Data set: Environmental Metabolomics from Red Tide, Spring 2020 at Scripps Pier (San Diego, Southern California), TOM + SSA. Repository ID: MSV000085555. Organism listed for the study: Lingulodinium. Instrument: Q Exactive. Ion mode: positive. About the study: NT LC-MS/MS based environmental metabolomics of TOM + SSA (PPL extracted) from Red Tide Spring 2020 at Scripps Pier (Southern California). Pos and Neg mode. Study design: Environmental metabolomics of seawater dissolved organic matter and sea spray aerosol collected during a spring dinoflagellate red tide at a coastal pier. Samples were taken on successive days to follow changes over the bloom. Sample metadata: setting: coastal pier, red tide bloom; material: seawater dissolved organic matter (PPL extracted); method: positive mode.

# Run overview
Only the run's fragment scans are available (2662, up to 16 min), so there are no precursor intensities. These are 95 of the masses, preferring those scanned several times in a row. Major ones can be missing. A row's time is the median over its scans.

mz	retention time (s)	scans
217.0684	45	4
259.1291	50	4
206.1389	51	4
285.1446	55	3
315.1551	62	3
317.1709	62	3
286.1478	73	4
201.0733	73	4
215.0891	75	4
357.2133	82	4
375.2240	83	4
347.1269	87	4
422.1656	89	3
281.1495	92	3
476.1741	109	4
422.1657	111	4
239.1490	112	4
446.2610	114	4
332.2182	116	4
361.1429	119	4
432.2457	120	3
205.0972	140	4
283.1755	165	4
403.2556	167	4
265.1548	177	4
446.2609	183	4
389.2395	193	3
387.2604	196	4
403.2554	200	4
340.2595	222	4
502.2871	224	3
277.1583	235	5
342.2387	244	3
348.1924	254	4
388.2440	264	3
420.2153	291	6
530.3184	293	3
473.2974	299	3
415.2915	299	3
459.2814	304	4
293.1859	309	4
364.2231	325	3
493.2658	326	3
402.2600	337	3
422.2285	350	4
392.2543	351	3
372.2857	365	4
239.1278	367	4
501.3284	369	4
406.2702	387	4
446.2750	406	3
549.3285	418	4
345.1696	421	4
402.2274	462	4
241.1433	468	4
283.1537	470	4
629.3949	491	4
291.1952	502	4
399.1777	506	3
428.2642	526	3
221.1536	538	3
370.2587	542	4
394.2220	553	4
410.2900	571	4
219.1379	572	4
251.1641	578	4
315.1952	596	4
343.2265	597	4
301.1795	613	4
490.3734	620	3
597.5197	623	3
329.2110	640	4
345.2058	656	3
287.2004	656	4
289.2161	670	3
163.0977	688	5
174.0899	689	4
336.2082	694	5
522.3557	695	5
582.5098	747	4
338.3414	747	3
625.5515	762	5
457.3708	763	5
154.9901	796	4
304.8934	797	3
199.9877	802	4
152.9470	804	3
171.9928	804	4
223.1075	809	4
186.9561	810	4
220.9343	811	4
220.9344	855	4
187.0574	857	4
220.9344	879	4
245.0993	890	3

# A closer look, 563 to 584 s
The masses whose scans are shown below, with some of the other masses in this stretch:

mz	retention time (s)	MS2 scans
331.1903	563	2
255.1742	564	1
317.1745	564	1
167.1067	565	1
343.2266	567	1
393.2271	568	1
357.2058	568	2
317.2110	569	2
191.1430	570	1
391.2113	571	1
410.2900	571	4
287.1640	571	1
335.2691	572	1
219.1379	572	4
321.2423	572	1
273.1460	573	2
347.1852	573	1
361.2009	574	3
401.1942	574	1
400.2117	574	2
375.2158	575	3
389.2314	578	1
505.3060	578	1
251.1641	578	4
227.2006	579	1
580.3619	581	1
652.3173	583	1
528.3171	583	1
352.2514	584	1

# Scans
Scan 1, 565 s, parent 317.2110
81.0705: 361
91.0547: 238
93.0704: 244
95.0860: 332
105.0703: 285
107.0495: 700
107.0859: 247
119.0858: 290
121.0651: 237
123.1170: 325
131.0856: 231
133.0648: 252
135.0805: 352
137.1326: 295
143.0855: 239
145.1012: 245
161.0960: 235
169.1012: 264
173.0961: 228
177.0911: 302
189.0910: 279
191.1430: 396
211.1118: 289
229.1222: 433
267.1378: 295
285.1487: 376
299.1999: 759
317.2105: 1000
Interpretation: The ion is C20H29O3+.
Peak assignments: 81.0705: C6H9+; 91.0547: C7H7+; 93.0704: C7H9+; 95.0860: C7H11+; 105.0703: C8H9+; 107.0495: C7H7O+; 107.0859: C8H11+; 119.0858: C9H11+; 121.0651: C8H9O+; 123.1170: C9H15+; 131.0856: C10H11+; 133.0648: C9H9O+; 135.0805: C9H11O+; 137.1326: C10H17+; 143.0855: C11H11+; 145.1012: C11H13+; 161.0960: C11H13O+; 169.1012: C13H13+; 173.0961: C12H13O+; 177.0911: C11H13O2+; 189.0910: C12H13O2+; 191.1430: C13H19O+; 229.1222: C15H17O2+; 299.1999: C20H27O2+; 317.2105: C20H29O3+ (precursor)

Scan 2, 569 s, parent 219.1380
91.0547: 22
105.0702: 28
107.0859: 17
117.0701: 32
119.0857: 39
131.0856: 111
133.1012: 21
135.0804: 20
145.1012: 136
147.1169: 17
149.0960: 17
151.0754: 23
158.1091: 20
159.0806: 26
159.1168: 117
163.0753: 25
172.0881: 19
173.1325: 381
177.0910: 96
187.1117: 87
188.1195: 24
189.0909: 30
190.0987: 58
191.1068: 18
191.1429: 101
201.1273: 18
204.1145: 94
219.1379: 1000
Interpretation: The ion is C14H19O2+.
Peak assignments: 91.0547: C7H7+; 105.0702: C8H9+; 107.0859: C8H11+; 117.0701: C9H9+; 119.0857: C9H11+; 131.0856: C10H11+; 133.1012: C10H13+; 135.0804: C9H11O+; 145.1012: C11H13+; 147.1169: C11H15+; 149.0960: C10H13O+; 151.0754: C9H11O2+; 159.0806: C11H11O+; 159.1168: C12H15+; 163.0753: C10H11O2+; 173.1325: C13H17+; 177.0910: C11H13O2+; 187.1117: C13H15O+; 189.0909: C12H13O2+; 190.0987: C12H14O2+•; 191.1068: C12H15O2+; 191.1429: C13H19O+; 201.1273: C14H17O+; 204.1145: C13H16O2+•; 219.1379: C14H19O2+ (precursor)

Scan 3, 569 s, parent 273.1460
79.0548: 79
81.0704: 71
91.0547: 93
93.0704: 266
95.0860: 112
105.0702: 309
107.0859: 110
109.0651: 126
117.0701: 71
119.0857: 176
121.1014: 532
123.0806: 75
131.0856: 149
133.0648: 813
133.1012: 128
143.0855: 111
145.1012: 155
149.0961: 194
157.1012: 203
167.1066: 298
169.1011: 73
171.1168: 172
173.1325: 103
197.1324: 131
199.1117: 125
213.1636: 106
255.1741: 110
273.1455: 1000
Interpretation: C15H22NaO3+; most likely C15H22O3 as [M+Na]+. No structure assigned.
Peak assignments: 79.0548: C6H7+; 81.0704: C6H9+; 91.0547: C7H7+; 93.0704: C7H9+; 95.0860: C7H11+; 105.0702: C8H9+; 107.0859: C8H11+; 109.0651: C7H9O+; 117.0701: C9H9+; 119.0857: C9H11+; 121.1014: C9H13+; 123.0806: C8H11O+; 131.0856: C10H11+; 133.0648: C9H9O+; 133.1012: C10H13+; 143.0855: C11H11+; 145.1012: C11H13+; 149.0961: C10H13O+; 157.1012: C12H13+; 167.1066: C10H15O2+; 169.1011: C13H13+; 171.1168: C13H15+; 173.1325: C13H17+; 197.1324: C15H17+; 199.1117: C14H15O+; 273.1455: C15H22NaO3+ (precursor)

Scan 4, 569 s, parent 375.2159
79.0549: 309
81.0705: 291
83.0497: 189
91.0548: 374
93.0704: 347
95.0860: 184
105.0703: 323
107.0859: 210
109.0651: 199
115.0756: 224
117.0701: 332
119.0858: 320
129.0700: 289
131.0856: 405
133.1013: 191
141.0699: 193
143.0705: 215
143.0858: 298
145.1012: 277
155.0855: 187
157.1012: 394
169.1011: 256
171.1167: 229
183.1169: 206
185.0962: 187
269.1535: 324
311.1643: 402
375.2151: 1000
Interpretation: The ion is C22H31O5+.
Peak assignments: 79.0549: C6H7+; 81.0705: C6H9+; 83.0497: C5H7O+; 91.0548: C7H7+; 93.0704: C7H9+; 95.0860: C7H11+; 105.0703: C8H9+; 107.0859: C8H11+; 109.0651: C7H9O+; 115.0756: C6H11O2+; 117.0701: C9H9+; 119.0858: C9H11+; 129.0700: C10H9+; 131.0856: C10H11+; 133.1013: C10H13+; 141.0699: C11H9+; 143.0705: C7H11O3+; 143.0858: C11H11+; 145.1012: C11H13+; 155.0855: C12H11+; 157.1012: C12H13+; 169.1011: C13H13+; 171.1167: C13H15+; 183.1169: C14H15+; 185.0962: C13H13O+; 269.1535: C18H21O2+; 311.1643: C20H23O3+; 375.2151: C22H31O5+ (precursor)

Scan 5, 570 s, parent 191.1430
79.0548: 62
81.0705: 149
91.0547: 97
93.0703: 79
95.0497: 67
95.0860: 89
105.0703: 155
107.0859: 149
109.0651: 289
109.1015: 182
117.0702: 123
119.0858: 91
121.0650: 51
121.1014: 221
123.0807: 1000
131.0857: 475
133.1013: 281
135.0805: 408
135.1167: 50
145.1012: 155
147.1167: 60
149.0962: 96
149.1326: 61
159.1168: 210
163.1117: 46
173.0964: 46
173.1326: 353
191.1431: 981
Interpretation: The ion is C13H19O+.
Peak assignments: 79.0548: C6H7+; 81.0705: C6H9+; 91.0547: C7H7+; 93.0703: C7H9+; 95.0497: C6H7O+; 95.0860: C7H11+; 105.0703: C8H9+; 107.0859: C8H11+; 109.0651: C7H9O+; 109.1015: C8H13+; 117.0702: C9H9+; 119.0858: C9H11+; 121.0650: C8H9O+; 121.1014: C9H13+; 123.0807: C8H11O+; 131.0857: C10H11+; 133.1013: C10H13+; 135.0805: C9H11O+; 135.1167: C10H15+; 145.1012: C11H13+; 147.1167: C11H15+; 149.0962: C10H13O+; 149.1326: C11H17+; 159.1168: C12H15+; 163.1117: C11H15O+; 173.1326: C13H17+; 191.1431: C13H19O+ (precursor)

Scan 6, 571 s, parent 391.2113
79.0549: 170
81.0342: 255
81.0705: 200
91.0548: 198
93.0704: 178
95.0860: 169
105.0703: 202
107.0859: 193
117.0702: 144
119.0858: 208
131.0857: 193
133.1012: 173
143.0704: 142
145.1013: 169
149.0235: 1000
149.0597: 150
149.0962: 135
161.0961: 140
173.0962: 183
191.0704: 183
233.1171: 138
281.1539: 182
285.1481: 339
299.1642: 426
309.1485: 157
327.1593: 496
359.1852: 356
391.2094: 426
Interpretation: The ion is C22H31O6+.
Peak assignments: 79.0549: C6H7+; 81.0342: C5H5O+; 81.0705: C6H9+; 91.0548: C7H7+; 93.0704: C7H9+; 95.0860: C7H11+; 105.0703: C8H9+; 107.0859: C8H11+; 117.0702: C9H9+; 119.0858: C9H11+; 131.0857: C10H11+; 133.1012: C10H13+; 143.0704: C7H11O3+; 145.1013: C11H13+; 149.0235: C8H5O3+; 149.0597: C9H9O2+; 149.0962: C10H13O+; 161.0961: C11H13O+; 173.0962: C12H13O+; 191.0704: C11H11O3+; 233.1171: C14H17O3+; 281.1539: C19H21O2+; 285.1481: C18H21O3+; 299.1642: C19H23O3+; 309.1485: C20H21O3+; 327.1593: C20H23O4+; 359.1852: C21H27O5+; 391.2094: C22H31O6+ (precursor)

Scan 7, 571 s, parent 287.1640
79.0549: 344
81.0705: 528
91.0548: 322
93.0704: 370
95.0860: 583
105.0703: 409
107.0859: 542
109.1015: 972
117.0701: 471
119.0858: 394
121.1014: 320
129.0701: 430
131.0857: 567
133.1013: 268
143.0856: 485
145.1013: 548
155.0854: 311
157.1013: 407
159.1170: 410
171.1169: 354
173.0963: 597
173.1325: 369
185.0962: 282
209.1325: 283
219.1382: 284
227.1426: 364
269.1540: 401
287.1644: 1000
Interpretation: The ion is C18H23O3+.
Peak assignments: 79.0549: C6H7+; 81.0705: C6H9+; 91.0548: C7H7+; 93.0704: C7H9+; 95.0860: C7H11+; 105.0703: C8H9+; 107.0859: C8H11+; 109.1015: C8H13+; 117.0701: C9H9+; 119.0858: C9H11+; 121.1014: C9H13+; 129.0701: C10H9+; 131.0857: C10H11+; 133.1013: C10H13+; 143.0856: C11H11+; 145.1013: C11H13+; 155.0854: C12H11+; 157.1013: C12H13+; 159.1170: C12H15+; 171.1169: C13H15+; 173.0963: C12H13O+; 173.1325: C13H17+; 185.0962: C13H13O+; 209.1325: C16H17+; 219.1382: C14H19O2+; 227.1426: C16H19O+; 269.1540: C18H21O2+; 287.1644: C18H23O3+ (precursor)

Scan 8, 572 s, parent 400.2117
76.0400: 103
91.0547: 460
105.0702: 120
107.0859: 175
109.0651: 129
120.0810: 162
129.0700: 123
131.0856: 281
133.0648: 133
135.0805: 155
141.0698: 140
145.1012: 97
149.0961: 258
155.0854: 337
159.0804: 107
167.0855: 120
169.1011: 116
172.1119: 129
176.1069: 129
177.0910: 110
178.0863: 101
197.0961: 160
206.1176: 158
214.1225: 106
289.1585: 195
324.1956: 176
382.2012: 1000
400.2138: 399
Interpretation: The ion is C23H30NO5+.
Peak assignments: 76.0400: C2H6NO2+; 91.0547: C7H7+; 105.0702: C8H9+; 107.0859: C8H11+; 109.0651: C7H9O+; 129.0700: C10H9+; 131.0856: C10H11+; 133.0648: C9H9O+; 135.0805: C9H11O+; 141.0698: C11H9+; 145.1012: C11H13+; 149.0961: C10H13O+; 155.0854: C12H11+; 159.0804: C11H11O+; 167.0855: C13H11+; 169.1011: C13H13+; 172.1119: C12H14N+; 176.1069: C11H14NO+; 177.0910: C11H13O2+; 178.0863: C10H12NO2+; 197.0961: C14H13O+; 206.1176: C12H16NO2+; 214.1225: C14H16NO+; 289.1585: C21H21O+; 324.1956: C21H26NO2+; 382.2012: C23H28NO4+; 400.2138: C23H30NO5+ (precursor)

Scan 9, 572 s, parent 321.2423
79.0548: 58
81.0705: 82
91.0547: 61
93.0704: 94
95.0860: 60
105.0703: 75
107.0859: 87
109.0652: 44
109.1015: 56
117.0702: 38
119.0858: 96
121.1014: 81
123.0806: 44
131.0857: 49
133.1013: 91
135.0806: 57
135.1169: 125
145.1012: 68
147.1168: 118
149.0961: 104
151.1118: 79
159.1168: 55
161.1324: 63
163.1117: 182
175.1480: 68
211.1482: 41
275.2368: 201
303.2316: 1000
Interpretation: C20H33O3+; most likely C20H32O3 as [M+H]+. No structure assigned.
Peak assignments: 79.0548: C6H7+; 81.0705: C6H9+; 91.0547: C7H7+; 93.0704: C7H9+; 95.0860: C7H11+; 105.0703: C8H9+; 107.0859: C8H11+; 109.0652: C7H9O+; 109.1015: C8H13+; 119.0858: C9H11+; 121.1014: C9H13+; 123.0806: C8H11O+; 131.0857: C10H11+; 133.1013: C10H13+; 135.0806: C9H11O+; 135.1169: C10H15+; 145.1012: C11H13+; 147.1168: C11H15+; 149.0961: C10H13O+; 151.1118: C10H15O+; 159.1168: C12H15+; 161.1324: C12H17+; 163.1117: C11H15O+; 175.1480: C13H19+; 275.2368: C19H31O+; 303.2316: C20H31O2+
Chance of each structure for C20H32O3 [M+H]+: 12,15-Epoxy-13,14-dimethyloctadeca-12,14,16-trienoic acid, CC=Cc1oc(CCCCCCCCCCC(=O)O)c(C)c1C 40%; 6-Oxocativic acid, CC1=CC(=O)C2C(C)(C)CCCC2(C)C1CCC(C)CC(=O)O 6%; something else 54%

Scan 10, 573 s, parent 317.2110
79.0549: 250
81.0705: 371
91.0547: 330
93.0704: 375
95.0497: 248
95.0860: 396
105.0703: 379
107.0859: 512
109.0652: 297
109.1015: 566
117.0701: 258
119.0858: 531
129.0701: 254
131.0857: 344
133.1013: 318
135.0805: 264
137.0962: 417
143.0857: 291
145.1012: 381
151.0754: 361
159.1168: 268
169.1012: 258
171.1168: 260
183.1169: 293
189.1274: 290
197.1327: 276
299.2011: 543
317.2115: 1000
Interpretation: C20H29O3+; most likely C20H28O3 as [M+H]+. No structure assigned.
Peak assignments: 79.0549: C6H7+; 81.0705: C6H9+; 91.0547: C7H7+; 93.0704: C7H9+; 95.0497: C6H7O+; 95.0860: C7H11+; 105.0703: C8H9+; 107.0859: C8H11+; 109.0652: C7H9O+; 109.1015: C8H13+; 117.0701: C9H9+; 119.0858: C9H11+; 129.0701: C10H9+; 131.0857: C10H11+; 133.1013: C10H13+; 135.0805: C9H11O+; 137.0962: C9H13O+; 143.0857: C11H11+; 145.1012: C11H13+; 151.0754: C9H11O2+; 159.1168: C12H15+; 169.1012: C13H13+; 171.1168: C13H15+; 183.1169: C14H15+; 189.1274: C13H17O+; 197.1327: C15H17+; 299.2011: C20H27O2+; 317.2115: C20H29O3+ (precursor)
Chance of each structure for C20H28O3 [M+H]+: hydroxyretinoate, CC(C=CC1=C(C)C(O)CCC1(C)C)=CC=CC(C)=CC(=O)O 18%; CC(C=CC1=C(C)C(=O)C(O)CC1(C)C)=CC=CC(C)=CCO 7%; CC(C=CC=C(C)C=CC(=O)C1(C)CC(O)CC1(C)C)=CC=O 5%; CC(C=CC=C(C)C=CC12OC1(C)CC(O)CC2(C)C)=CC=O (in silico) 3%; something else 67%

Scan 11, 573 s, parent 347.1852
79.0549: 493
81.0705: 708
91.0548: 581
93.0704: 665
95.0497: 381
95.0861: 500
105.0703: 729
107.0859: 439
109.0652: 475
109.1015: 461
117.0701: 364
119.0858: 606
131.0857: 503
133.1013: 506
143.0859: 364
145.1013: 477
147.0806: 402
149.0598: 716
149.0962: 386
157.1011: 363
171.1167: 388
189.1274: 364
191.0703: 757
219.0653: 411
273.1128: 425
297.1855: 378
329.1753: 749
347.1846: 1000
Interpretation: The ion is C20H27O5+.
Peak assignments: 79.0549: C6H7+; 81.0705: C6H9+; 91.0548: C7H7+; 93.0704: C7H9+; 95.0497: C6H7O+; 95.0861: C7H11+; 105.0703: C8H9+; 107.0859: C8H11+; 109.0652: C7H9O+; 109.1015: C8H13+; 117.0701: C9H9+; 119.0858: C9H11+; 131.0857: C10H11+; 133.1013: C10H13+; 143.0859: C11H11+; 145.1013: C11H13+; 147.0806: C10H11O+; 149.0598: C9H9O2+; 149.0962: C10H13O+; 157.1011: C12H13+; 171.1167: C13H15+; 189.1274: C13H17O+; 191.0703: C11H11O3+; 219.0653: C12H11O4+; 273.1128: C16H17O4+; 329.1753: C20H25O4+; 347.1846: C20H27O5+ (precursor)

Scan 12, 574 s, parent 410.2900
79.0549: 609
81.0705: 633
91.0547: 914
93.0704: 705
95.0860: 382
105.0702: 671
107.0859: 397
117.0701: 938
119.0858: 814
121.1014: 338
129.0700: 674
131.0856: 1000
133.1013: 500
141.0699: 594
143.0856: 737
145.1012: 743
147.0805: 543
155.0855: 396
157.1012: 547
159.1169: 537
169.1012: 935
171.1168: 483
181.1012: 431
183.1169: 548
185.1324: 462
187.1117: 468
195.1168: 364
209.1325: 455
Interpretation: The ion is C23H40NO5+.
Peak assignments: 79.0549: C6H7+; 81.0705: C6H9+; 91.0547: C7H7+; 93.0704: C7H9+; 95.0860: C7H11+; 105.0702: C8H9+; 107.0859: C8H11+; 117.0701: C9H9+; 119.0858: C9H11+; 121.1014: C9H13+; 129.0700: C10H9+; 131.0856: C10H11+; 133.1013: C10H13+; 141.0699: C11H9+; 143.0856: C11H11+; 145.1012: C11H13+; 147.0805: C10H11O+; 155.0855: C12H11+; 157.1012: C12H13+; 159.1169: C12H15+; 169.1012: C13H13+; 171.1168: C13H15+; 181.1012: C14H13+; 183.1169: C14H15+; 185.1324: C14H17+; 187.1117: C13H15O+; 195.1168: C15H15+; 209.1325: C16H17+

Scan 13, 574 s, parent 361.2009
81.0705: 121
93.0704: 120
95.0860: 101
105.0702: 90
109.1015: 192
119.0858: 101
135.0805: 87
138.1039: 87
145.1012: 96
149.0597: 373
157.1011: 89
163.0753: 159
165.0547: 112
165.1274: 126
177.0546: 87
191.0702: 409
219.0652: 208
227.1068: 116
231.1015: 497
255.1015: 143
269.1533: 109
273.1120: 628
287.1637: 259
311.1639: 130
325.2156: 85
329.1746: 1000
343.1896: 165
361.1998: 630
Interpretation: The ion is C21H29O5+.
Peak assignments: 81.0705: C6H9+; 93.0704: C7H9+; 95.0860: C7H11+; 105.0702: C8H9+; 109.1015: C8H13+; 119.0858: C9H11+; 135.0805: C9H11O+; 145.1012: C11H13+; 149.0597: C9H9O2+; 157.1011: C12H13+; 163.0753: C10H11O2+; 165.0547: C9H9O3+; 165.1274: C11H17O+; 177.0546: C10H9O3+; 191.0702: C11H11O3+; 219.0652: C12H11O4+; 227.1068: C15H15O2+; 231.1015: C14H15O3+; 269.1533: C18H21O2+; 273.1120: C16H17O4+; 287.1637: C18H23O3+; 311.1639: C20H23O3+; 329.1746: C20H25O4+; 343.1896: C21H27O4+; 361.1998: C21H29O5+ (precursor)

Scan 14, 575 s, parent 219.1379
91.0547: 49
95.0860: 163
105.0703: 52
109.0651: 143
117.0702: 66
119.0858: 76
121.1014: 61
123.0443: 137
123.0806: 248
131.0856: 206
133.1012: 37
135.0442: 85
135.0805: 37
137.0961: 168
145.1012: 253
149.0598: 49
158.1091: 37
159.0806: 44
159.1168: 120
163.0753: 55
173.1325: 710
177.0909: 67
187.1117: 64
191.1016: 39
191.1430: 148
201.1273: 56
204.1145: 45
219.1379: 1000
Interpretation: The ion is C14H19O2+.
Peak assignments: 91.0547: C7H7+; 95.0860: C7H11+; 105.0703: C8H9+; 109.0651: C7H9O+; 117.0702: C9H9+; 119.0858: C9H11+; 121.1014: C9H13+; 123.0443: C7H7O2+; 123.0806: C8H11O+; 131.0856: C10H11+; 133.1012: C10H13+; 135.0442: C8H7O2+; 135.0805: C9H11O+; 137.0961: C9H13O+; 145.1012: C11H13+; 149.0598: C9H9O2+; 159.0806: C11H11O+; 159.1168: C12H15+; 163.0753: C10H11O2+; 173.1325: C13H17+; 177.0909: C11H13O2+; 187.1117: C13H15O+; 191.1430: C13H19O+; 201.1273: C14H17O+; 219.1379: C14H19O2+ (precursor)

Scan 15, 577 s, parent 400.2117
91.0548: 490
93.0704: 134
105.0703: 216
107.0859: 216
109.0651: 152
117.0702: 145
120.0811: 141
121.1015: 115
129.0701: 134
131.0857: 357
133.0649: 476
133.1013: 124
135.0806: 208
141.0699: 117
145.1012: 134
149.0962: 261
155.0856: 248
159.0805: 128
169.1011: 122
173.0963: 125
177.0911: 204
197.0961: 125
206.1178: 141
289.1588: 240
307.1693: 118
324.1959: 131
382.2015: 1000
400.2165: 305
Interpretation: The ion is C23H30NO5+.
Peak assignments: 91.0548: C7H7+; 93.0704: C7H9+; 105.0703: C8H9+; 107.0859: C8H11+; 109.0651: C7H9O+; 117.0702: C9H9+; 121.1015: C9H13+; 129.0701: C10H9+; 131.0857: C10H11+; 133.0649: C9H9O+; 133.1013: C10H13+; 135.0806: C9H11O+; 141.0699: C11H9+; 145.1012: C11H13+; 149.0962: C10H13O+; 155.0856: C12H11+; 159.0805: C11H11O+; 169.1011: C13H13+; 173.0963: C12H13O+; 177.0911: C11H13O2+; 197.0961: C14H13O+; 206.1178: C12H16NO2+; 289.1588: C21H21O+; 307.1693: C21H23O2+; 324.1959: C21H26NO2+; 382.2015: C23H28NO4+; 400.2165: C23H30NO5+ (precursor)

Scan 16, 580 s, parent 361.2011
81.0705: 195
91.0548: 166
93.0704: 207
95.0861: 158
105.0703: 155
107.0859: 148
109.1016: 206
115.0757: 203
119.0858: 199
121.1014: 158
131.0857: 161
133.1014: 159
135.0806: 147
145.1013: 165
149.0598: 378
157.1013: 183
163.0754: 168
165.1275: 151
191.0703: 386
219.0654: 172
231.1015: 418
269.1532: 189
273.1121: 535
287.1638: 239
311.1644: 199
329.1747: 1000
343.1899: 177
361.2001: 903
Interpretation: The ion is C21H29O5+.
Peak assignments: 81.0705: C6H9+; 91.0548: C7H7+; 93.0704: C7H9+; 95.0861: C7H11+; 105.0703: C8H9+; 107.0859: C8H11+; 109.1016: C8H13+; 115.0757: C6H11O2+; 119.0858: C9H11+; 121.1014: C9H13+; 131.0857: C10H11+; 133.1014: C10H13+; 135.0806: C9H11O+; 145.1013: C11H13+; 149.0598: C9H9O2+; 157.1013: C12H13+; 163.0754: C10H11O2+; 165.1275: C11H17O+; 191.0703: C11H11O3+; 219.0654: C12H11O4+; 231.1015: C14H15O3+; 269.1532: C18H21O2+; 273.1121: C16H17O4+; 287.1638: C18H23O3+; 311.1644: C20H23O3+; 329.1747: C20H25O4+; 343.1899: C21H27O4+; 361.2001: C21H29O5+ (precursor)

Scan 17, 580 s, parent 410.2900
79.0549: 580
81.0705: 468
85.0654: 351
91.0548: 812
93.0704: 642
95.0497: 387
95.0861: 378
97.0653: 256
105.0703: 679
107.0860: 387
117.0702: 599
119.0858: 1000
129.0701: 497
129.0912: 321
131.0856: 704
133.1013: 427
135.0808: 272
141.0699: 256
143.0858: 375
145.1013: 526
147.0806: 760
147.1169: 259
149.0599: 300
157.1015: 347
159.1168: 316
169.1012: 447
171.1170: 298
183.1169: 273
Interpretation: The ion is C23H40NO5+.
Peak assignments: 79.0549: C6H7+; 81.0705: C6H9+; 85.0654: C5H9O+; 91.0548: C7H7+; 93.0704: C7H9+; 95.0497: C6H7O+; 95.0861: C7H11+; 97.0653: C6H9O+; 105.0703: C8H9+; 107.0860: C8H11+; 117.0702: C9H9+; 119.0858: C9H11+; 129.0701: C10H9+; 129.0912: C7H13O2+; 131.0856: C10H11+; 133.1013: C10H13+; 135.0808: C9H11O+; 141.0699: C11H9+; 143.0858: C11H11+; 145.1013: C11H13+; 147.0806: C10H11O+; 147.1169: C11H15+; 149.0599: C9H9O2+; 157.1015: C12H13+; 159.1168: C12H15+; 169.1012: C13H13+; 171.1170: C13H15+; 183.1169: C14H15+

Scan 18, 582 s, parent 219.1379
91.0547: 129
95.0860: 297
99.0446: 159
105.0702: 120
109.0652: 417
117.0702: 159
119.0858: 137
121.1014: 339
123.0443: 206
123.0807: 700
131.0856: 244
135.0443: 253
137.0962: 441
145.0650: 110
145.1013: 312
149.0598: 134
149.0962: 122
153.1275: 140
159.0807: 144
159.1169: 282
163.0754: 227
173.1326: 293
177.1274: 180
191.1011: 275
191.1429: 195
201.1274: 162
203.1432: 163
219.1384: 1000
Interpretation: The ion is C14H19O2+.
Peak assignments: 91.0547: C7H7+; 95.0860: C7H11+; 99.0446: C5H7O2+; 105.0702: C8H9+; 109.0652: C7H9O+; 117.0702: C9H9+; 119.0858: C9H11+; 121.1014: C9H13+; 123.0443: C7H7O2+; 123.0807: C8H11O+; 131.0856: C10H11+; 135.0443: C8H7O2+; 137.0962: C9H13O+; 145.0650: C10H9O+; 145.1013: C11H13+; 149.0598: C9H9O2+; 149.0962: C10H13O+; 153.1275: C10H17O+; 159.0807: C11H11O+; 159.1169: C12H15+; 163.0754: C10H11O2+; 173.1326: C13H17+; 177.1274: C12H17O+; 191.1429: C13H19O+; 201.1274: C14H17O+; 219.1384: C14H19O2+ (precursor)

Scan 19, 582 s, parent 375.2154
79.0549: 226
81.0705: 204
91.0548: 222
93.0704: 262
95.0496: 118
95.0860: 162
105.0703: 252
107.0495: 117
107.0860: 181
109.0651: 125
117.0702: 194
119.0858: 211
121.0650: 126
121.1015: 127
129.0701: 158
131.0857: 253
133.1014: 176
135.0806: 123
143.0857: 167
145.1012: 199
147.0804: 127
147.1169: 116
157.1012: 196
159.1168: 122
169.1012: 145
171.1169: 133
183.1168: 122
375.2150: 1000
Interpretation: The ion is C22H31O5+.
Peak assignments: 79.0549: C6H7+; 81.0705: C6H9+; 91.0548: C7H7+; 93.0704: C7H9+; 95.0496: C6H7O+; 95.0860: C7H11+; 105.0703: C8H9+; 107.0495: C7H7O+; 107.0860: C8H11+; 109.0651: C7H9O+; 117.0702: C9H9+; 119.0858: C9H11+; 121.0650: C8H9O+; 121.1015: C9H13+; 129.0701: C10H9+; 131.0857: C10H11+; 133.1014: C10H13+; 135.0806: C9H11O+; 143.0857: C11H11+; 145.1012: C11H13+; 147.0804: C10H11O+; 147.1169: C11H15+; 157.1012: C12H13+; 159.1168: C12H15+; 169.1012: C13H13+; 171.1169: C13H15+; 183.1168: C14H15+; 375.2150: C22H31O5+ (precursor)

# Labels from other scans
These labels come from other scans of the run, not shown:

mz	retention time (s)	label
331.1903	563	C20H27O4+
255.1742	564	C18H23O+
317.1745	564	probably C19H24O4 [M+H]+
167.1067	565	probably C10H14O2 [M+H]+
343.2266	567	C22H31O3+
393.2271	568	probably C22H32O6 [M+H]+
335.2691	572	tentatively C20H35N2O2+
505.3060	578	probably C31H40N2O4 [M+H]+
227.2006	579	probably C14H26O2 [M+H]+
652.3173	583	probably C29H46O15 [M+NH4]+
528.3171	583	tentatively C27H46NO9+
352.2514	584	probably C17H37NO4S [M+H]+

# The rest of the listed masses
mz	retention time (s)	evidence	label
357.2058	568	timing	probably [M+H-2H2O]+ of the molecule that gives 393.2271 (C22H32O6)
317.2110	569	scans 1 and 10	probably C20H28O3 [M+H]+
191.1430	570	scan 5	C13H19O+
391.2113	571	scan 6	C22H31O6+
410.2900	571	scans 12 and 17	C23H40NO5+
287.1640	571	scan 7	C18H23O3+
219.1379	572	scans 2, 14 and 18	C14H19O2+
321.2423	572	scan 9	probably C20H32O3 [M+H]+
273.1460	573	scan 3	probably C15H22O3 [M+Na]+
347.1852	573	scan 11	C20H27O5+
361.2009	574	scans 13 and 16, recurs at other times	C21H29O5+ (perhaps background, or a peak's tail)
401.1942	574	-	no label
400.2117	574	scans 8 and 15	C23H30NO5+
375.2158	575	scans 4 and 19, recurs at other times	C22H31O5+ (perhaps background, or a peak's tail)
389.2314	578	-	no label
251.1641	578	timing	probably [M+H]+ of the molecule that gives 273.1460 (C15H22O3)
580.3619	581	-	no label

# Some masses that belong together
- At 568 s, 2 masses probably come from one molecule, C22H32O6: 393.2271 [M+H]+ and 357.2058 [M+H-2H2O]+.
- At 573 s, 2 masses probably come from one molecule, C15H22O3: 273.1460 [M+Na]+ and 251.1641 [M+H]+.